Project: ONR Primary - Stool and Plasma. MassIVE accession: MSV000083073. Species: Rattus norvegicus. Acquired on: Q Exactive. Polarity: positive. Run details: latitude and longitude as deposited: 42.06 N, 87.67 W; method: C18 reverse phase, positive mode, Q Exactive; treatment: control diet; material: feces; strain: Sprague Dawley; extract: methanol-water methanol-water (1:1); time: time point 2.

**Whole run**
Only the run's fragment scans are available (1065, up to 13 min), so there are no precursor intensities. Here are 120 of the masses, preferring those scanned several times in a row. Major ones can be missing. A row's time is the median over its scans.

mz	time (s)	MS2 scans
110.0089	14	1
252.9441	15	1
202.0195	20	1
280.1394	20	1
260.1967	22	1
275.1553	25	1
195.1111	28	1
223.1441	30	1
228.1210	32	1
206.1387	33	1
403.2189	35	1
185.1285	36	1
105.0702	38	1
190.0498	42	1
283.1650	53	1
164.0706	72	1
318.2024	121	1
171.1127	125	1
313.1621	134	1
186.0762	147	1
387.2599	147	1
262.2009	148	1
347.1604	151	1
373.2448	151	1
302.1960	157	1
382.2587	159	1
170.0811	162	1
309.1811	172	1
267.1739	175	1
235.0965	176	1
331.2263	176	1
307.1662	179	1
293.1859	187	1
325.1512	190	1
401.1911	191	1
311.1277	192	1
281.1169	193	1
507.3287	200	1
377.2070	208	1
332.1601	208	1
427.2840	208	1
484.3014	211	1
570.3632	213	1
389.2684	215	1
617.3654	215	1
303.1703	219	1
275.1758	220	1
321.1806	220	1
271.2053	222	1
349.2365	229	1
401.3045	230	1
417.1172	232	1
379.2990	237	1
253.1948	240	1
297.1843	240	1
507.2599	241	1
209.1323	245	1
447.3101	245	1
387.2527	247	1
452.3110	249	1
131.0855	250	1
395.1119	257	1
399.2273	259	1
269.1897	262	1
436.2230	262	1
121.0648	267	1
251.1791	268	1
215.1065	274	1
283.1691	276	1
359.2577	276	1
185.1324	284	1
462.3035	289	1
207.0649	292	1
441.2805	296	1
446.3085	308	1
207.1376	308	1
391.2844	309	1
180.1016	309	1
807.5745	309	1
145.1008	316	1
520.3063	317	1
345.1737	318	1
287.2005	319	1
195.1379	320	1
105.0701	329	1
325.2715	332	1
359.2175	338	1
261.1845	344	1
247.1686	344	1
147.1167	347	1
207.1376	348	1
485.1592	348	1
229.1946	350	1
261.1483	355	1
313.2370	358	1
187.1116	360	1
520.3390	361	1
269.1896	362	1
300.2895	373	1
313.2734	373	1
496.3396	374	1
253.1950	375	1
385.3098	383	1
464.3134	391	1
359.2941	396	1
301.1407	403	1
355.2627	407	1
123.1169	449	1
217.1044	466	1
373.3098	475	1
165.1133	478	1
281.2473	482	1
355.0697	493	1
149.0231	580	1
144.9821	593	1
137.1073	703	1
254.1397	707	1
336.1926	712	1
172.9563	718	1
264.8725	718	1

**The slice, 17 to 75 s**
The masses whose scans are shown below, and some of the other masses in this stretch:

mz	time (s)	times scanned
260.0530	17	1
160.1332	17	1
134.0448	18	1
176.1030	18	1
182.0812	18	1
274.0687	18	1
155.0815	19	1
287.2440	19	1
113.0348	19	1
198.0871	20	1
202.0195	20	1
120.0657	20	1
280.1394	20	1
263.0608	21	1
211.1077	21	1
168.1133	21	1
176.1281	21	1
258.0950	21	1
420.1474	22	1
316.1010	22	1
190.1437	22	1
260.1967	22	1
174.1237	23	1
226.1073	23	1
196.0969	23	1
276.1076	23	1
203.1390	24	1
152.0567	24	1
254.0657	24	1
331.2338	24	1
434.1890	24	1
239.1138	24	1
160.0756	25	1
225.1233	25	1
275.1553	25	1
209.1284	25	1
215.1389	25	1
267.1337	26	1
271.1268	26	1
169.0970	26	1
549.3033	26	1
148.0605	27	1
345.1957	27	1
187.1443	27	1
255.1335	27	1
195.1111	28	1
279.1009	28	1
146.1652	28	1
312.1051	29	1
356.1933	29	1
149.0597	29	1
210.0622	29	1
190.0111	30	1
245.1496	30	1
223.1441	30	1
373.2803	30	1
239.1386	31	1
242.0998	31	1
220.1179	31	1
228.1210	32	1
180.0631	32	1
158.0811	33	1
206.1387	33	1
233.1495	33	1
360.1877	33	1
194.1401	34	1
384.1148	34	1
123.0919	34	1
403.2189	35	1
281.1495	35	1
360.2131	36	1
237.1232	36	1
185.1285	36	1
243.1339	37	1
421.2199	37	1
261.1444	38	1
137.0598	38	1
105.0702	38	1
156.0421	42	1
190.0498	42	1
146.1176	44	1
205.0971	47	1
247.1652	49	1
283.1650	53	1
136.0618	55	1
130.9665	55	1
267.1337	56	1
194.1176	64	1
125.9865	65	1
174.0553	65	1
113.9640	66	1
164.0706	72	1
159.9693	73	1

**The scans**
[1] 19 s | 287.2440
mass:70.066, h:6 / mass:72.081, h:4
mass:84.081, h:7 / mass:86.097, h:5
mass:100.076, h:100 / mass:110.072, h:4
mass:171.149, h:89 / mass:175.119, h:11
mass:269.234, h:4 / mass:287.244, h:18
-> Likely N1,N12-Diacetylspermine, CC(=O)NCCCNCCCCNCCCNC(C)=O (C14H30N4O2, [M+H]+). Class: Carboximidic acids and derivatives.
Peak formulas, by exact mass: 70.066: C4H8N+; 72.081: C4H10N+; 84.081: C5H10N+; 86.097: C5H12N+; 100.076: C5H10NO+ (*CCCNC(C)=O); 110.072: C5H8N3+; 171.149: C9H19N2O+ (*CCCCNCCCNC(C)=O); 175.119: C6H15N4O2+ loss of C8H16; 287.244: C14H31N4O2+ precursor
Ranked candidates for C14H30N4O2 [M+H]+: N1,N12-Diacetylspermine, CC(=O)NCCCNCCCCNCCCNC(C)=O: 0.72; none of these: 0.28

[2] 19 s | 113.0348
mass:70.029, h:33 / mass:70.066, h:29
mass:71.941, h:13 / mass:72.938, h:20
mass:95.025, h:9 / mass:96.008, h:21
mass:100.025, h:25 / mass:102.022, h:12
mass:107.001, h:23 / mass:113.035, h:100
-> [M+H]+ of C4H4N2O2; best candidate, uncertain: Uracil, O=c1cc[nH]c(=O)[nH]1.

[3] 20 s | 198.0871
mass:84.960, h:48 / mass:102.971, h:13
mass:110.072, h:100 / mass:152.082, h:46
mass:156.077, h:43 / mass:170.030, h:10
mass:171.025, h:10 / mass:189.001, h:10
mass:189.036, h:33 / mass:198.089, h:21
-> [M+H]+ of C8H11N3O3; best candidate, uncertain: N-Acetylhistidine, CC(=O)NC(Cc1cnc[nH]1)C(=O)O. Class: Carboxylic acids and derivatives.
Peak formulas, by exact mass: 110.072: C5H8N3+ loss of C3H4O3; 152.082: C7H10N3O+ loss of CH2O2; 156.077: C6H10N3O2+ loss of C2H2O; 198.089: C8H12N3O3+ precursor
Ranked candidates for C8H11N3O3 [M+H]+: N-Acetylhistidine, CC(=O)NC(Cc1cnc[nH]1)C(=O)O: 0.54; none of these: 0.46

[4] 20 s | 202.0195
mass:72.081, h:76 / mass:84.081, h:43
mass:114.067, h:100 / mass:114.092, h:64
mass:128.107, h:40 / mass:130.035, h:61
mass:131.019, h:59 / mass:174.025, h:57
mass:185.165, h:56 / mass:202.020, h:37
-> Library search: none. No formula scored well. Mass differences fit CO to 174.025.

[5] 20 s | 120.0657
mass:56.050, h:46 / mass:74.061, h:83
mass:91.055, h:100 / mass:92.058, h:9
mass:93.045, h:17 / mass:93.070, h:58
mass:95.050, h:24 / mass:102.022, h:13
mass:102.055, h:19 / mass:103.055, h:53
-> Likely threonine, CC(O)C(N)C(=O)O (C4H9NO3, [M+H]+). Some main peaks are unassigned, so the spectrum may be mixed.

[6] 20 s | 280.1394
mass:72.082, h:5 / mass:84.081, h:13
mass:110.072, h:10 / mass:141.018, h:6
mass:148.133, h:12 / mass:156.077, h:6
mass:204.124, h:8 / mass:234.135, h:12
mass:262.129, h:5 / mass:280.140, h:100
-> Best ion formula, uncertain: C11H22NO7+.
Peak formulas, by exact mass: 72.082: C4H10N+; 84.081: C5H10N+ loss of C6H12O7; 141.018: C6H5O4+; 148.133: C7H18NO2+ loss of C4H4O5; 204.124: C9H18NO4+ loss of C2H4O3; 262.129: C11H20NO6+ loss of H2O; 280.140: C11H22NO7+ precursor

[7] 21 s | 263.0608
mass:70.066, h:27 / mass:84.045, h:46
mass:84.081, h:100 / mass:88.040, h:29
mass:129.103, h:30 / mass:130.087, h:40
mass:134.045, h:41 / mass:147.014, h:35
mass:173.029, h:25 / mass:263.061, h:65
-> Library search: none. No formula scored well. Low-mass fragments fit 84.045 C4H6NO+, 70.066 C4H8N+. Often a marker: 84.045 (glutamate or glutamine fragment), 70.066 (proline immonium); isomers are possible.

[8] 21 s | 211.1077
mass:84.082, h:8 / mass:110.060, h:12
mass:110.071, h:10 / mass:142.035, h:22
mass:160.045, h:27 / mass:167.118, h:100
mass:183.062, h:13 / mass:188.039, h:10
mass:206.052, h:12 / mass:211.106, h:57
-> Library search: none. Formula candidates: C10H15N2O3+ 0.78. Top candidate: [M+H]+ of C10H14N2O3. Under C10H15N2O3+: fragments: 167.118 C9H15N2O+, 110.060 C6H8NO+, 84.082 C5H10N+. Mass differences fit CO2 to 167.118.

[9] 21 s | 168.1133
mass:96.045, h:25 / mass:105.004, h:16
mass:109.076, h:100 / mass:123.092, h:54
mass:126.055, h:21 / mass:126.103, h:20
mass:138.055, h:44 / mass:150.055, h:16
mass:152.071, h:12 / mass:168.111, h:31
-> Likely formula C8H13N3O ([M+H]+, ion C8H14N3O+).
Peak formulas, by exact mass: 96.045: C5H6NO+ loss of C3H8N2; 109.076: C6H9N2+ loss of C2H5NO; 123.092: C7H11N2+ loss of CH3NO; 126.103: C6H12N3+ loss of C2H2O

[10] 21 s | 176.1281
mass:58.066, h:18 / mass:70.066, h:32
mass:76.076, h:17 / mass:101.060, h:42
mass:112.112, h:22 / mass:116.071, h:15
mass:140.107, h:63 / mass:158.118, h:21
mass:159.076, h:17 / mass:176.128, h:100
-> [M+H]+ of C8H17NO3; best candidate, uncertain: 5-(2-hydroxypropylamino)pentanoic acid, CC(O)CNCCCCC(=O)O.
Peak formulas, by exact mass: 58.066: C3H8N+ loss of C5H10O3; 70.066: C4H8N+ loss of C4H10O3; 76.076: C3H10NO+ loss of C5H8O2; 101.060: C5H9O2+ loss of C3H9NO; 112.112: C7H14N+ loss of CH2O2 + H2O; 116.071: C5H10NO2+ loss of C3H8O; 140.107: C8H14NO+ loss of 2 H2O; 158.118: C8H16NO2+ loss of H2O; 176.128: C8H18NO3+ precursor
Ranked candidates for C8H17NO3 [M+H]+: 5-(2-hydroxypropylamino)pentanoic acid, CC(O)CNCCCCC(=O)O: 0.62; 5-(3-hydroxypropylamino)pentanoic acid, O=C(O)CCCCNCCCO: 0.09; none of these: 0.29

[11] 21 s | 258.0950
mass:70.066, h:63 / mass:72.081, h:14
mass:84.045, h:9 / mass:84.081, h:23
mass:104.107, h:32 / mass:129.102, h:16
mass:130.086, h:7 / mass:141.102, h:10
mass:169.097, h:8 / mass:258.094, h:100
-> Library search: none. Formula candidates: C15H16NOS+ 0.45. Low-mass fragments fit 104.107 C5H14NO+, 84.081 C5H10N+, 84.045 C4H6NO+, 72.081 C4H10N+, 70.066 C4H8N+. Often a marker: 104.107 (choline), 84.081 (lysine or pipecolate immonium), 70.066 (proline immonium); isomers are possible.

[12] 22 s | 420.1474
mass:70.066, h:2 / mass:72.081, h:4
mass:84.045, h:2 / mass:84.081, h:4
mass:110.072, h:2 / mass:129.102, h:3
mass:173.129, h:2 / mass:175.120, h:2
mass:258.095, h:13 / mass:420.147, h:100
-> Likely formula C15H27NO11 ([M+Na]+, ion C15H27NNaO11+). A better scan would help confirm this.
Peak formulas, by exact mass: 70.066: C4H8N+; 72.081: C4H10N+; 84.045: C4H6NO+; 84.081: C5H10N+; 258.095: C9H17NNaO6+ loss of C6H10O5; 420.147: C15H27NNaO11+ precursor

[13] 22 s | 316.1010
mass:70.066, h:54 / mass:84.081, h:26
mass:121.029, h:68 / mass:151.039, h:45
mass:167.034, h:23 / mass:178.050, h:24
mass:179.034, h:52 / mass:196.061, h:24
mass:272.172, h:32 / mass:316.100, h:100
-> [M+Na]+ of C11H19NO8; best candidate, uncertain: N-Acetylmuramic Acid, CC(=O)NC1C(O)OC(CO)C(O)C1OC(C)C(=O)O.
Peak formulas, by exact mass: 70.066: C4H8N+; 84.081: C5H10N+; 121.029: C7H5O2+; 151.039: C8H7O3+; 167.034: C8H7O4+; 178.050: C9H8NO3+; 179.034: C9H7O4+; 196.061: C9H10NO4+; 316.100: C11H19NNaO8+ precursor
Ranked candidates for C11H19NO8 [M+Na]+: N-Acetylmuramic Acid, CC(=O)NC1C(O)OC(CO)C(O)C1OC(C)C(=O)O: 0.79; none of these: 0.21

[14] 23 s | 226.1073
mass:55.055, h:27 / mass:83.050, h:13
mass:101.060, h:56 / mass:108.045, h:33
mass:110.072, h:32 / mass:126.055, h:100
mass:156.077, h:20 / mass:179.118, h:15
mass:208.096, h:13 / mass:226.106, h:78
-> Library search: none. Formula candidates: C11H16NO4+ 0.91. Top candidate: [M+H]+ of C11H15NO4. Under C11H16NO4+: fragment formulas: 126.055 C6H8NO2+, 108.045 C6H6NO+, 101.060 C5H9O2+, 83.050 C5H7O+, 55.055 C4H7+.

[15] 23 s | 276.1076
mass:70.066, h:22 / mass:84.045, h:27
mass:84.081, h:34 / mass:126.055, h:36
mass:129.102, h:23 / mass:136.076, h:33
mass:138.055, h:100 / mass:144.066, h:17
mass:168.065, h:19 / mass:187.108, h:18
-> Composition C11H18NO7+; not identified further. A better scan would help confirm this.
Peak formulas, by exact mass: 70.066: C4H8N+; 84.045: C4H6NO+ loss of C7H12O6; 84.081: C5H10N+ loss of C6H8O7; 126.055: C6H8NO2+ loss of C5H10O5; 136.076: C8H10NO+ loss of C3H8O6; 138.055: C7H8NO2+ loss of C4H10O5; 144.066: C6H10NO3+ loss of C5H8O4; 168.065: C8H10NO3+ loss of C3H8O4

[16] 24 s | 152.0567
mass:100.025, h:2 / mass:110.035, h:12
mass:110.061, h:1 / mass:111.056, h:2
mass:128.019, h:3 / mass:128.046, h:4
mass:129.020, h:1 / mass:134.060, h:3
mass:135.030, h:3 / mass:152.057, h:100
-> Composition C5H6N5O+; not identified further. A better scan would help confirm this.
Peak formulas, by exact mass: 110.035: C4H4N3O+ loss of CH2N2; 135.030: C5H3N4O+ loss of NH3; 152.057: C5H6N5O+ precursor

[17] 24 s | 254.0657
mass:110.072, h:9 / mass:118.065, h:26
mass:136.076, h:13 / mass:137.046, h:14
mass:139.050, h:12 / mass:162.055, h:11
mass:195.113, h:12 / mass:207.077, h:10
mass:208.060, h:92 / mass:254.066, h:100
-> Likely formula C11H11NO6 ([M+H]+, ion C11H12NO6+).
Peak formulas, by exact mass: 118.065: C8H8N+ loss of C3H4O6; 136.076: C8H10NO+ loss of C3H2O5; 162.055: C9H8NO2+ loss of C2H4O4; 208.060: C10H10NO4+ loss of CH2O2; 254.066: C11H12NO6+ precursor

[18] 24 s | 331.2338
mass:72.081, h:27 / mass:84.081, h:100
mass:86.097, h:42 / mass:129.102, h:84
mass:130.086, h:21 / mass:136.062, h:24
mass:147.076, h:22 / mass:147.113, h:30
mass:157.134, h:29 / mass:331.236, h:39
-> Tentatively Lys-Ala-Leu, CC(C)CC(NC(=O)C(C)NC(=O)C(N)CCCCN)C(=O)O or a related isomer (C15H30N4O4, [M+H]+). Class: Polypeptides.
Peak formulas, by exact mass: 72.081: C4H10N+; 84.081: C5H10N+; 86.097: C5H12N+; 129.102: C6H13N2O+; 130.086: C6H12NO2+; 147.076: C5H11N2O3+ loss of C10H20N2O; 147.113: C6H15N2O2+ loss of C9H16N2O2; 157.134: C8H17N2O+ loss of C7H14N2O3; 331.236: C15H31N4O4+ precursor

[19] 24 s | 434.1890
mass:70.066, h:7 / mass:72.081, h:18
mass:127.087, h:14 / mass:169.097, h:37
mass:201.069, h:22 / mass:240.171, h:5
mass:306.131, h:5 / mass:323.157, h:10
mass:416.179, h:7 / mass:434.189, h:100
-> Likely formula C17H31N5O4S2 ([M+H]+, ion C17H32N5O4S2+). Class: Carboxylic acids and derivatives.
Peak formulas, by exact mass: 70.066: C4H8N+; 72.081: C4H10N+; 127.087: C6H11N2O+; 169.097: C8H13N2O2+; 201.069: C8H13N2O2S+; 240.171: C12H22N3O2+ loss of C5H10N2O2S2; 306.131: C12H24N3O2S2+ loss of C5H8N2O2; 323.157: C12H27N4O2S2+ loss of C5H5NO2; 416.179: C17H30N5O3S2+ loss of H2O; 434.189: C17H32N5O4S2+ precursor

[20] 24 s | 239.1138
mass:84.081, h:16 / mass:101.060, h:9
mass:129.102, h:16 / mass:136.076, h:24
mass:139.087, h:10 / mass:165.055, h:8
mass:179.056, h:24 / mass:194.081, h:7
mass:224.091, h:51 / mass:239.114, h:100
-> Composition C10H15N4O3+; not identified further.
Peak formulas, by exact mass: 84.081: C5H10N+ loss of C5H5N3O3; 101.060: C5H9O2+ loss of C5H6N4O; 129.102: C6H13N2O+ loss of C4H2N2O2; 136.076: C8H10NO+ loss of C2H5N3O2; 139.087: C7H11N2O+ loss of C3H4N2O2; 179.056: C7H7N4O2+ loss of C3H8O; 224.091: C9H12N4O3+•; 239.114: C10H15N4O3+ precursor

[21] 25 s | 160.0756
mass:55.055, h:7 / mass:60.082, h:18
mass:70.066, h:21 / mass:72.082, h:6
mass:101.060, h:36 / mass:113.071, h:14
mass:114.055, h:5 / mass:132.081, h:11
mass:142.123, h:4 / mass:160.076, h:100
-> Likely formula C10H9NO ([M+H]+, ion C10H10NO+).

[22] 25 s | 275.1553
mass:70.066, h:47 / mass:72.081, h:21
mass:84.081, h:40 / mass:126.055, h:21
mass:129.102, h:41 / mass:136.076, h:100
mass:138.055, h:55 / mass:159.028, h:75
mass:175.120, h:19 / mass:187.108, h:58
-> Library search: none. No formula scored well. Low-mass fragments fit 129.102 C6H13N2O+, 126.055 C6H8NO2+, 84.081 C5H10N+, 72.081 C4H10N+. Often a marker: 84.081 (lysine or pipecolate immonium); isomers are possible.

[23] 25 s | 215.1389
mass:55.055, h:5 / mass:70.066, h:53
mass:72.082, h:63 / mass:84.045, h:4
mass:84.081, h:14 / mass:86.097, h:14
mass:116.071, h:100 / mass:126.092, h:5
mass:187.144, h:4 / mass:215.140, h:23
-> [M+H]+ of C10H18N2O3; probably Valylproline, CC(C)C(N)C(=O)N1CCCC1C(=O)O or a near isomer. Class: Carboxylic acids and derivatives.
Peak formulas, by exact mass: 55.055: C4H7+ loss of C6H12N2O3; 70.066: C4H8N+ loss of C6H11NO3; 72.082: C4H10N+ loss of C6H9NO3; 84.045: C4H6NO+ loss of C6H13NO2; 84.081: C5H10N+ loss of C5H9NO3; 86.097: C5H12N+ loss of C5H7NO3; 116.071: C5H10NO2+ loss of C5H9NO; 126.092: C7H12NO+ loss of C3H7NO2; 187.144: C9H19N2O2+ loss of CO; 215.140: C10H19N2O3+ precursor

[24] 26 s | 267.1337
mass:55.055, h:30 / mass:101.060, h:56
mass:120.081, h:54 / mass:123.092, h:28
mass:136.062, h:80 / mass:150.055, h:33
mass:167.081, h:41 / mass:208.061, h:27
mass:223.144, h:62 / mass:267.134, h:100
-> Best ion formula, uncertain: C13H19N2O4+. A better scan would help confirm this.
Peak formulas, by exact mass: 55.055: C4H7+; 101.060: C5H9O2+ loss of C8H10N2O2; 120.081: C8H10N+ loss of C5H9NO4; 123.092: C7H11N2+ loss of C6H8O4; 150.055: C8H8NO2+ loss of C5H11NO2; 167.081: C8H11N2O2+ loss of C5H8O2; 208.061: C10H10NO4+ loss of C3H9N; 223.144: C12H19N2O2+ loss of CO2; 267.134: C13H19N2O4+ precursor

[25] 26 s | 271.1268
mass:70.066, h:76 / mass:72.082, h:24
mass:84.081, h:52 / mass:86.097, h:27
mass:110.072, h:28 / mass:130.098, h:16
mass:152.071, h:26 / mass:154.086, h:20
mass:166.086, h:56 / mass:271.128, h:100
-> Composition C10H20N2NaO5+; not identified further. This ion alone may not settle the call.
Peak formulas, by exact mass: 70.066: C4H8N+; 72.082: C4H10N+ loss of C6H10NNaO5; 84.081: C5H10N+ loss of C5H10NNaO5; 86.097: C5H12N+ loss of C5H8NNaO5; 152.071: C8H10NO2+; 154.086: C8H12NO2+; 166.086: C9H12NO2+; 271.128: C10H20N2NaO5+ precursor

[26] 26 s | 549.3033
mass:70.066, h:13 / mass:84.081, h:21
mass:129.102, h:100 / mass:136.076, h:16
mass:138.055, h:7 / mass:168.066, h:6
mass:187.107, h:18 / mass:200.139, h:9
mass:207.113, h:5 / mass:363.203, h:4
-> Tentatively CC(NC(=O)C1CCCN1C(=O)C(CCCCN)NC(=O)C(C)NC(=O)C(N)Cc1ccc(O)cc1)C(=O)O or a related isomer (C26H40N6O7, [M+H]+). Class: Polypeptides.
Peak formulas, by exact mass: 70.066: C4H8N+; 84.081: C5H10N+; 129.102: C6H13N2O+; 136.076: C8H10NO+; 138.055: C7H8NO2+; 168.066: C8H10NO3+; 187.107: C8H15N2O3+; 200.139: C9H18N3O2+; 207.113: C11H15N2O2+; 363.203: C18H27N4O4+ loss of C8H14N2O3

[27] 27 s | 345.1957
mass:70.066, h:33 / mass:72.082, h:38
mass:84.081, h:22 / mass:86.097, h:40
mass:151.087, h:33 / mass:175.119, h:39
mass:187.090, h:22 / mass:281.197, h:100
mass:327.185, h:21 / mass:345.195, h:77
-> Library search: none. No formula scored well. Mass differences fit H2O to 327.185. Low-mass fragments fit 151.087 C8H11N2O+, 86.097 C5H12N+, 84.081 C5H10N+. Often a marker: 86.097 (leucine or isoleucine immonium), 84.081 (lysine or pipecolate immonium); isomers are possible.

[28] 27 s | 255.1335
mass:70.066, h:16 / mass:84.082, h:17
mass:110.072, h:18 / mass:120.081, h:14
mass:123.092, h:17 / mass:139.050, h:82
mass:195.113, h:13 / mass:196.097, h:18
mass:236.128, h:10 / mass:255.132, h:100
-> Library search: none. Formula candidates: C12H19N2O4+ 0.59. Top candidate: [M+H]+ of C12H18N2O4. Under C12H19N2O4+: assigned ions: 196.097 C10H14NO3+, 195.113 C10H15N2O2+, 139.050 C6H7N2O2+, 123.092 C7H11N2+, 120.081 C8H10N+, 84.082 C5H10N+, 70.066 C4H8N+. Mass differences fit C2H4O2 to 195.113, C5H8O4 to 123.092.

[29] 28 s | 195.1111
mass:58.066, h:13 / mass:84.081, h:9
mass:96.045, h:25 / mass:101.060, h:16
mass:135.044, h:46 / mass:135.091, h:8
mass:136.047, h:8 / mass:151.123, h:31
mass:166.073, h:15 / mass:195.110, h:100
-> Best ion formula, uncertain: C8H16N2NaO2+. This ion alone may not settle the call.

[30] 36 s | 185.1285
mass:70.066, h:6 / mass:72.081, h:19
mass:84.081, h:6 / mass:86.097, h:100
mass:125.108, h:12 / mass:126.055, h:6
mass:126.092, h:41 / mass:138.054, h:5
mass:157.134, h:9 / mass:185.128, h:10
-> Likely formula C9H16N2O2 ([M+H]+, ion C9H17N2O2+).
Peak formulas, by exact mass: 70.066: C4H8N+ loss of C5H9NO2; 72.081: C4H10N+ loss of C5H7NO2; 84.081: C5H10N+ loss of C4H7NO2; 86.097: C5H12N+ loss of C4H5NO2; 125.108: C7H13N2+ loss of C2H4O2; 126.055: C6H8NO2+ loss of C3H9N; 126.092: C7H12NO+ loss of C2H5NO; 157.134: C8H17N2O+ loss of CO; 185.128: C9H17N2O2+ precursor
Ranked candidates for C9H16N2O2 [M+H]+: N-[3-(2-oxopyrrolidin-1-yl)propyl]acetamide, CC(=O)NCCCN1CCCC1=O: 0.25; N-(4-acetamidobutyl)prop-2-enamide, C=CC(=O)NCCCCNC(C)=O (in silico): 0.03; none of these: 0.72

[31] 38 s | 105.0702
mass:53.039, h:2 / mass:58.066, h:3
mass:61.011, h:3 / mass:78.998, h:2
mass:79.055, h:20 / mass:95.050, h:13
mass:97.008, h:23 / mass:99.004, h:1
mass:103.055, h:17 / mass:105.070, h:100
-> Composition C8H9+; not identified further.

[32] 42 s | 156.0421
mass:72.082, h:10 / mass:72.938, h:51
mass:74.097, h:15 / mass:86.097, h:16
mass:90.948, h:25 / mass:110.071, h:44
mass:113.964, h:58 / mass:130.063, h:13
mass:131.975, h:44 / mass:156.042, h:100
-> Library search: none. No formula scored well.

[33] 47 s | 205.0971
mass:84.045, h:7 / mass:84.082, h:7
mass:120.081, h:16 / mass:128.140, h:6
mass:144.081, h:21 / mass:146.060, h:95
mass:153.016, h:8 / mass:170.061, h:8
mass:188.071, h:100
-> Likely Tryptophan, NC(Cc1c[nH]c2ccccc12)C(=O)O (C11H12N2O2, [M+H]+). Class: Indoles and derivatives.
Peak formulas, by exact mass: 84.045: C4H6NO+ loss of C7H7NO; 84.082: C5H10N+ loss of C6H3NO2; 120.081: C8H10N+ loss of C3H3NO2; 144.081: C10H10N+ loss of CH3NO2; 146.060: C9H8NO+ loss of C2H5NO; 170.061: C11H8NO+ loss of H2O + NH3; 188.071: C11H10NO2+ loss of NH3
Ranked candidates for C11H12N2O2 [M+H]+: Tryptophan, NC(Cc1c[nH]c2ccccc12)C(=O)O: 0.81; none of these: 0.19

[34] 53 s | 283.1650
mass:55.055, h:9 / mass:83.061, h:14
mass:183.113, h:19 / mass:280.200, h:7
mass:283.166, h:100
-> Best ion formula, uncertain: C14H23N2O4+. This ion alone may not settle the call.
Peak formulas, by exact mass: 55.055: C4H7+; 83.061: C4H7N2+; 183.113: C9H15N2O2+ loss of C5H8O2; 283.166: C14H23N2O4+ precursor

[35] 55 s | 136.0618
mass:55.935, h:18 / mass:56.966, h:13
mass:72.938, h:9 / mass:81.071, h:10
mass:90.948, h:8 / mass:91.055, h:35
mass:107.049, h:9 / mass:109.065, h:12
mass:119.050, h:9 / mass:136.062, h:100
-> Best ion formula, uncertain: C5H6N5+. A better scan would help confirm this.

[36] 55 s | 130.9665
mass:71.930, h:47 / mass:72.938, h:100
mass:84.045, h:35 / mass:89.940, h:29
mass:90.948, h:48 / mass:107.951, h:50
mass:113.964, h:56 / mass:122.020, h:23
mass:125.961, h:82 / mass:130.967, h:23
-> Probably not a sample metabolite as such: iron adduct ion, FeC2H5NO2+.

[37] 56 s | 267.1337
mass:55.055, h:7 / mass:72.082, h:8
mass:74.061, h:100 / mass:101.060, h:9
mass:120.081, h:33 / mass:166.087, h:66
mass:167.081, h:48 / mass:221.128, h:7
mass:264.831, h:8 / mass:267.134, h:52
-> Tentatively H-Thr-Phe-OH, CC(O)C(N)C(=O)NC(Cc1ccccc1)C(=O)O or a related isomer (C13H18N2O4, [M+H]+). Class: Carboxylic acids and derivatives.
Peak formulas, by exact mass: 55.055: C4H7+; 72.082: C4H10N+ loss of C9H9NO4; 74.061: C3H8NO+ loss of C10H11NO3; 101.060: C5H9O2+ loss of C8H10N2O2; 120.081: C8H10N+ loss of C5H9NO4; 166.087: C9H12NO2+ loss of C4H7NO2; 167.081: C8H11N2O2+ loss of C5H8O2; 267.134: C13H19N2O4+ precursor

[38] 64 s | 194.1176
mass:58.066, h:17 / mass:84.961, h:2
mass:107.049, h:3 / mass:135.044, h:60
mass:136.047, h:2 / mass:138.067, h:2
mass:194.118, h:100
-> [M]+ of C11H16NO2; best candidate, uncertain: (4-carboxyphenyl)methyl-trimethylazanium, C[N+](C)(C)Cc1ccc(C(=O)O)cc1.
Peak formulas, by exact mass: 58.066: C3H8N+ loss of C8H8O2; 107.049: C7H7O+ loss of C4H9NO; 135.044: C8H7O2+ loss of C3H9N; 194.118: C11H16NO2+ precursor
Ranked candidates for C11H16NO2 [M]+: (4-carboxyphenyl)methyl-trimethylazanium, C[N+](C)(C)Cc1ccc(C(=O)O)cc1: 0.57; (3-carboxyphenyl)methyl-trimethylazanium, C[N+](C)(C)Cc1cccc(C(=O)O)c1: 0.06; none of these: 0.37

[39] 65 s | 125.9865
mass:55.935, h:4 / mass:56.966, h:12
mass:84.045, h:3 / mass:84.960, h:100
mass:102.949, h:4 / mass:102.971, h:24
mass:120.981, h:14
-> Probably not a sample metabolite as such: calcium adduct ion, CaC3H4NO2+.

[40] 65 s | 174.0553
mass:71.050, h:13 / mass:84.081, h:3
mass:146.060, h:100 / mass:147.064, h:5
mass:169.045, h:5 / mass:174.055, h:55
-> [M+H]+ of C10H7NO2; best candidate, uncertain: 2-quinolinecarboxylic acid, O=C(O)c1ccc2ccccc2n1.
Peak formulas, by exact mass: 146.060: C9H8NO+ loss of CO; 174.055: C10H8NO2+ precursor
Ranked candidates for C10H7NO2 [M+H]+: 2-quinolinecarboxylic acid, O=C(O)c1ccc2ccccc2n1: 0.62; none of these: 0.38

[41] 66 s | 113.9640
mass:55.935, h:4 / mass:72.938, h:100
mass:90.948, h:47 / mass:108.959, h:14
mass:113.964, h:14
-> Probably not a sample metabolite as such: iron adduct ion, FeC2H4NO+.

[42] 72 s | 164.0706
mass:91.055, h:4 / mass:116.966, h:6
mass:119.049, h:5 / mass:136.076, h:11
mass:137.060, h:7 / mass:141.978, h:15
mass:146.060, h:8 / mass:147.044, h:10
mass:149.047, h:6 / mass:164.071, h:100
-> Composition C9H10NO2+; not identified further.
Peak formulas, by exact mass: 91.055: C7H7+ loss of C2H3NO2; 119.049: C8H7O+ loss of CH3NO; 136.076: C8H10NO+ loss of CO; 137.060: C8H9O2+ loss of HCN; 146.060: C9H8NO+ loss of H2O; 147.044: C9H7O2+ loss of NH3; 149.047: C8H7NO2+•; 164.071: C9H10NO2+ precursor

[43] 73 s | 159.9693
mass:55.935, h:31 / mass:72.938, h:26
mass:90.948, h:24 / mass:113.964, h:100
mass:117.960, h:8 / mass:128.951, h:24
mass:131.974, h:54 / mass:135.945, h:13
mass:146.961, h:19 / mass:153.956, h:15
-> Likely inorganic or metal-containing ion.

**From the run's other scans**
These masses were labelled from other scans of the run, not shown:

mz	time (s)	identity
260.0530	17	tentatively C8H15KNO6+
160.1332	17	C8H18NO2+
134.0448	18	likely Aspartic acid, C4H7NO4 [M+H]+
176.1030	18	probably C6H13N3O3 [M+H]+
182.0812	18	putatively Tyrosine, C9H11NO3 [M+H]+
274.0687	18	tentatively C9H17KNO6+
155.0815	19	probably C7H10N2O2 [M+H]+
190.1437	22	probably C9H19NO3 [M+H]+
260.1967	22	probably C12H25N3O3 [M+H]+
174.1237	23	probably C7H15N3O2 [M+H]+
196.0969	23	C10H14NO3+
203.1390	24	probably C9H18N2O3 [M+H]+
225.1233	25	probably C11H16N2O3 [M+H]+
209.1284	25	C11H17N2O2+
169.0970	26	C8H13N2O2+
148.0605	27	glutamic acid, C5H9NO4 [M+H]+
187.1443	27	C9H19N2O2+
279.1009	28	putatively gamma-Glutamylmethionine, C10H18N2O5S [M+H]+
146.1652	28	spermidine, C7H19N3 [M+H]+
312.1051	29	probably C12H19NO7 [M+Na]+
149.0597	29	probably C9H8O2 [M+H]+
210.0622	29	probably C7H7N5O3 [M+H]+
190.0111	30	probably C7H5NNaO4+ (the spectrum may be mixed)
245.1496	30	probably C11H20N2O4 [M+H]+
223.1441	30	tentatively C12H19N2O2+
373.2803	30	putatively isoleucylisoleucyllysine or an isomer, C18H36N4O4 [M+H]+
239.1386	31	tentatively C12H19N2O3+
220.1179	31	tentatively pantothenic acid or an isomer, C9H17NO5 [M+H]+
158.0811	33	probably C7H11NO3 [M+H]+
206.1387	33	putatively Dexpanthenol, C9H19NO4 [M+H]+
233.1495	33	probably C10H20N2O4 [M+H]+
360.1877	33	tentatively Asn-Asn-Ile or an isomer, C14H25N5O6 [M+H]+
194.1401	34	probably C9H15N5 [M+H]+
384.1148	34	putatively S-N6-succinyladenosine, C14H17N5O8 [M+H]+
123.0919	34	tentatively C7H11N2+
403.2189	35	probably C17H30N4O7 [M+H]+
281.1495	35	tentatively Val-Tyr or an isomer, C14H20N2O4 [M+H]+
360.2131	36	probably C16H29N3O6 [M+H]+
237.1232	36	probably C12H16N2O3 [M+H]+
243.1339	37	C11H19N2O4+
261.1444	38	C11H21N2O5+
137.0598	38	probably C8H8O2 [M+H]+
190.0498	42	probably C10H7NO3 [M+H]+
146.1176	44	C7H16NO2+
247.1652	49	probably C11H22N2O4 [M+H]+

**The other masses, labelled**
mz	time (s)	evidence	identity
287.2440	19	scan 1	likely N1,N12-Diacetylspermine, C14H30N4O2 [M+H]+
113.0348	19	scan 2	tentatively Uracil, C4H4N2O2 [M+H]+
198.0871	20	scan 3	tentatively N-Acetylhistidine, C8H11N3O3 [M+H]+
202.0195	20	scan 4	no label
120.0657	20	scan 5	likely threonine, C4H9NO3 [M+H]+ (the spectrum may be mixed)
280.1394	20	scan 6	tentatively C11H22NO7+
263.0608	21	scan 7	no label
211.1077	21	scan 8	no label
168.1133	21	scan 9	probably C8H13N3O [M+H]+
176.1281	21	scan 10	tentatively 5-(2-hydroxypropylamino)pentanoic acid, C8H17NO3 [M+H]+
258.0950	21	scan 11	no label
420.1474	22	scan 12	probably C15H27NO11 [M+Na]+
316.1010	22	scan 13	tentatively N-Acetylmuramic Acid, C11H19NO8 [M+Na]+
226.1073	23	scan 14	no label
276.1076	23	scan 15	probably C11H18NO7+
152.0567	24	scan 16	probably C5H6N5O+
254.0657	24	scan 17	probably C11H11NO6 [M+H]+
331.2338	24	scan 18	tentatively Lys-Ala-Leu or an isomer, C15H30N4O4 [M+H]+
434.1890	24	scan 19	probably C17H31N5O4S2 [M+H]+
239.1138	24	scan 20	C10H15N4O3+
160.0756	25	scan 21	probably C10H9NO [M+H]+
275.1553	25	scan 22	no label
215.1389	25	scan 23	likely Valylproline or an isomer, C10H18N2O3 [M+H]+
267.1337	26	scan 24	tentatively C13H19N2O4+
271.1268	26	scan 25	probably C10H20N2NaO5+
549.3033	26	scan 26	tentatively CC(NC(=O)C1CCCN1C(=O)C(CCCCN)NC(=O)C(C)NC(=O)C(N)Cc1ccc(O)cc1)C(=O)O or an isomer, C26H40N6O7 [M+H]+
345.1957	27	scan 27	no label
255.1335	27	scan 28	no label
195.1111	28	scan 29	tentatively C8H16N2NaO2+
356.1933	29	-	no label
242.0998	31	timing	probably [M+Na]+ of the molecule that gives 220.1179 (tentatively pantothenic acid or an isomer)
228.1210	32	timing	probably [M+Na]+ of the molecule that gives 206.1387 (putatively Dexpanthenol)
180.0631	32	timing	probably [M+Na]+ of the molecule that gives 158.0811 (C7H11NO3)
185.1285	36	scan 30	probably C9H16N2O2 [M+H]+
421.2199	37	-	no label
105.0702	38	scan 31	probably C8H9+
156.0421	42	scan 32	no label
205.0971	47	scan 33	likely Tryptophan, C11H12N2O2 [M+H]+
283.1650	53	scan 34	tentatively C14H23N2O4+
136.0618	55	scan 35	tentatively C5H6N5+
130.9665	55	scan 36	probably an iron adduct ion
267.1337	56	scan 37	tentatively H-Thr-Phe-OH or an isomer, C13H18N2O4 [M+H]+
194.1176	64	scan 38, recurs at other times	tentatively (4-carboxyphenyl)methyl-trimethylazanium, C11H16NO2 [M]+, usually a lab contaminant (perhaps background, or a peak's tail)
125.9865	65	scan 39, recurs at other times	probably a calcium adduct ion (perhaps background, or a peak's tail)
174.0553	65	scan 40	tentatively 2-quinolinecarboxylic acid, C10H7NO2 [M+H]+
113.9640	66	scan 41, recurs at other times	probably an iron adduct ion (perhaps background, or a peak's tail)
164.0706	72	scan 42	C9H10NO2+
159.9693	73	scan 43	probably an inorganic or metal-containing ion

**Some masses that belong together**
- At 31 s, 2 masses probably come from one molecule, tentatively pantothenic acid or an isomer (C9H17NO5): 220.1179 [M+H]+ and 242.0998 [M+Na]+.
- At 33 s, 2 masses probably come from one molecule, C7H11NO3: 158.0811 [M+H]+ and 180.0631 [M+Na]+.
- At 33 s, 2 masses probably come from one molecule, putatively Dexpanthenol (C9H19NO4): 206.1387 [M+H]+ and 228.1210 [M+Na]+.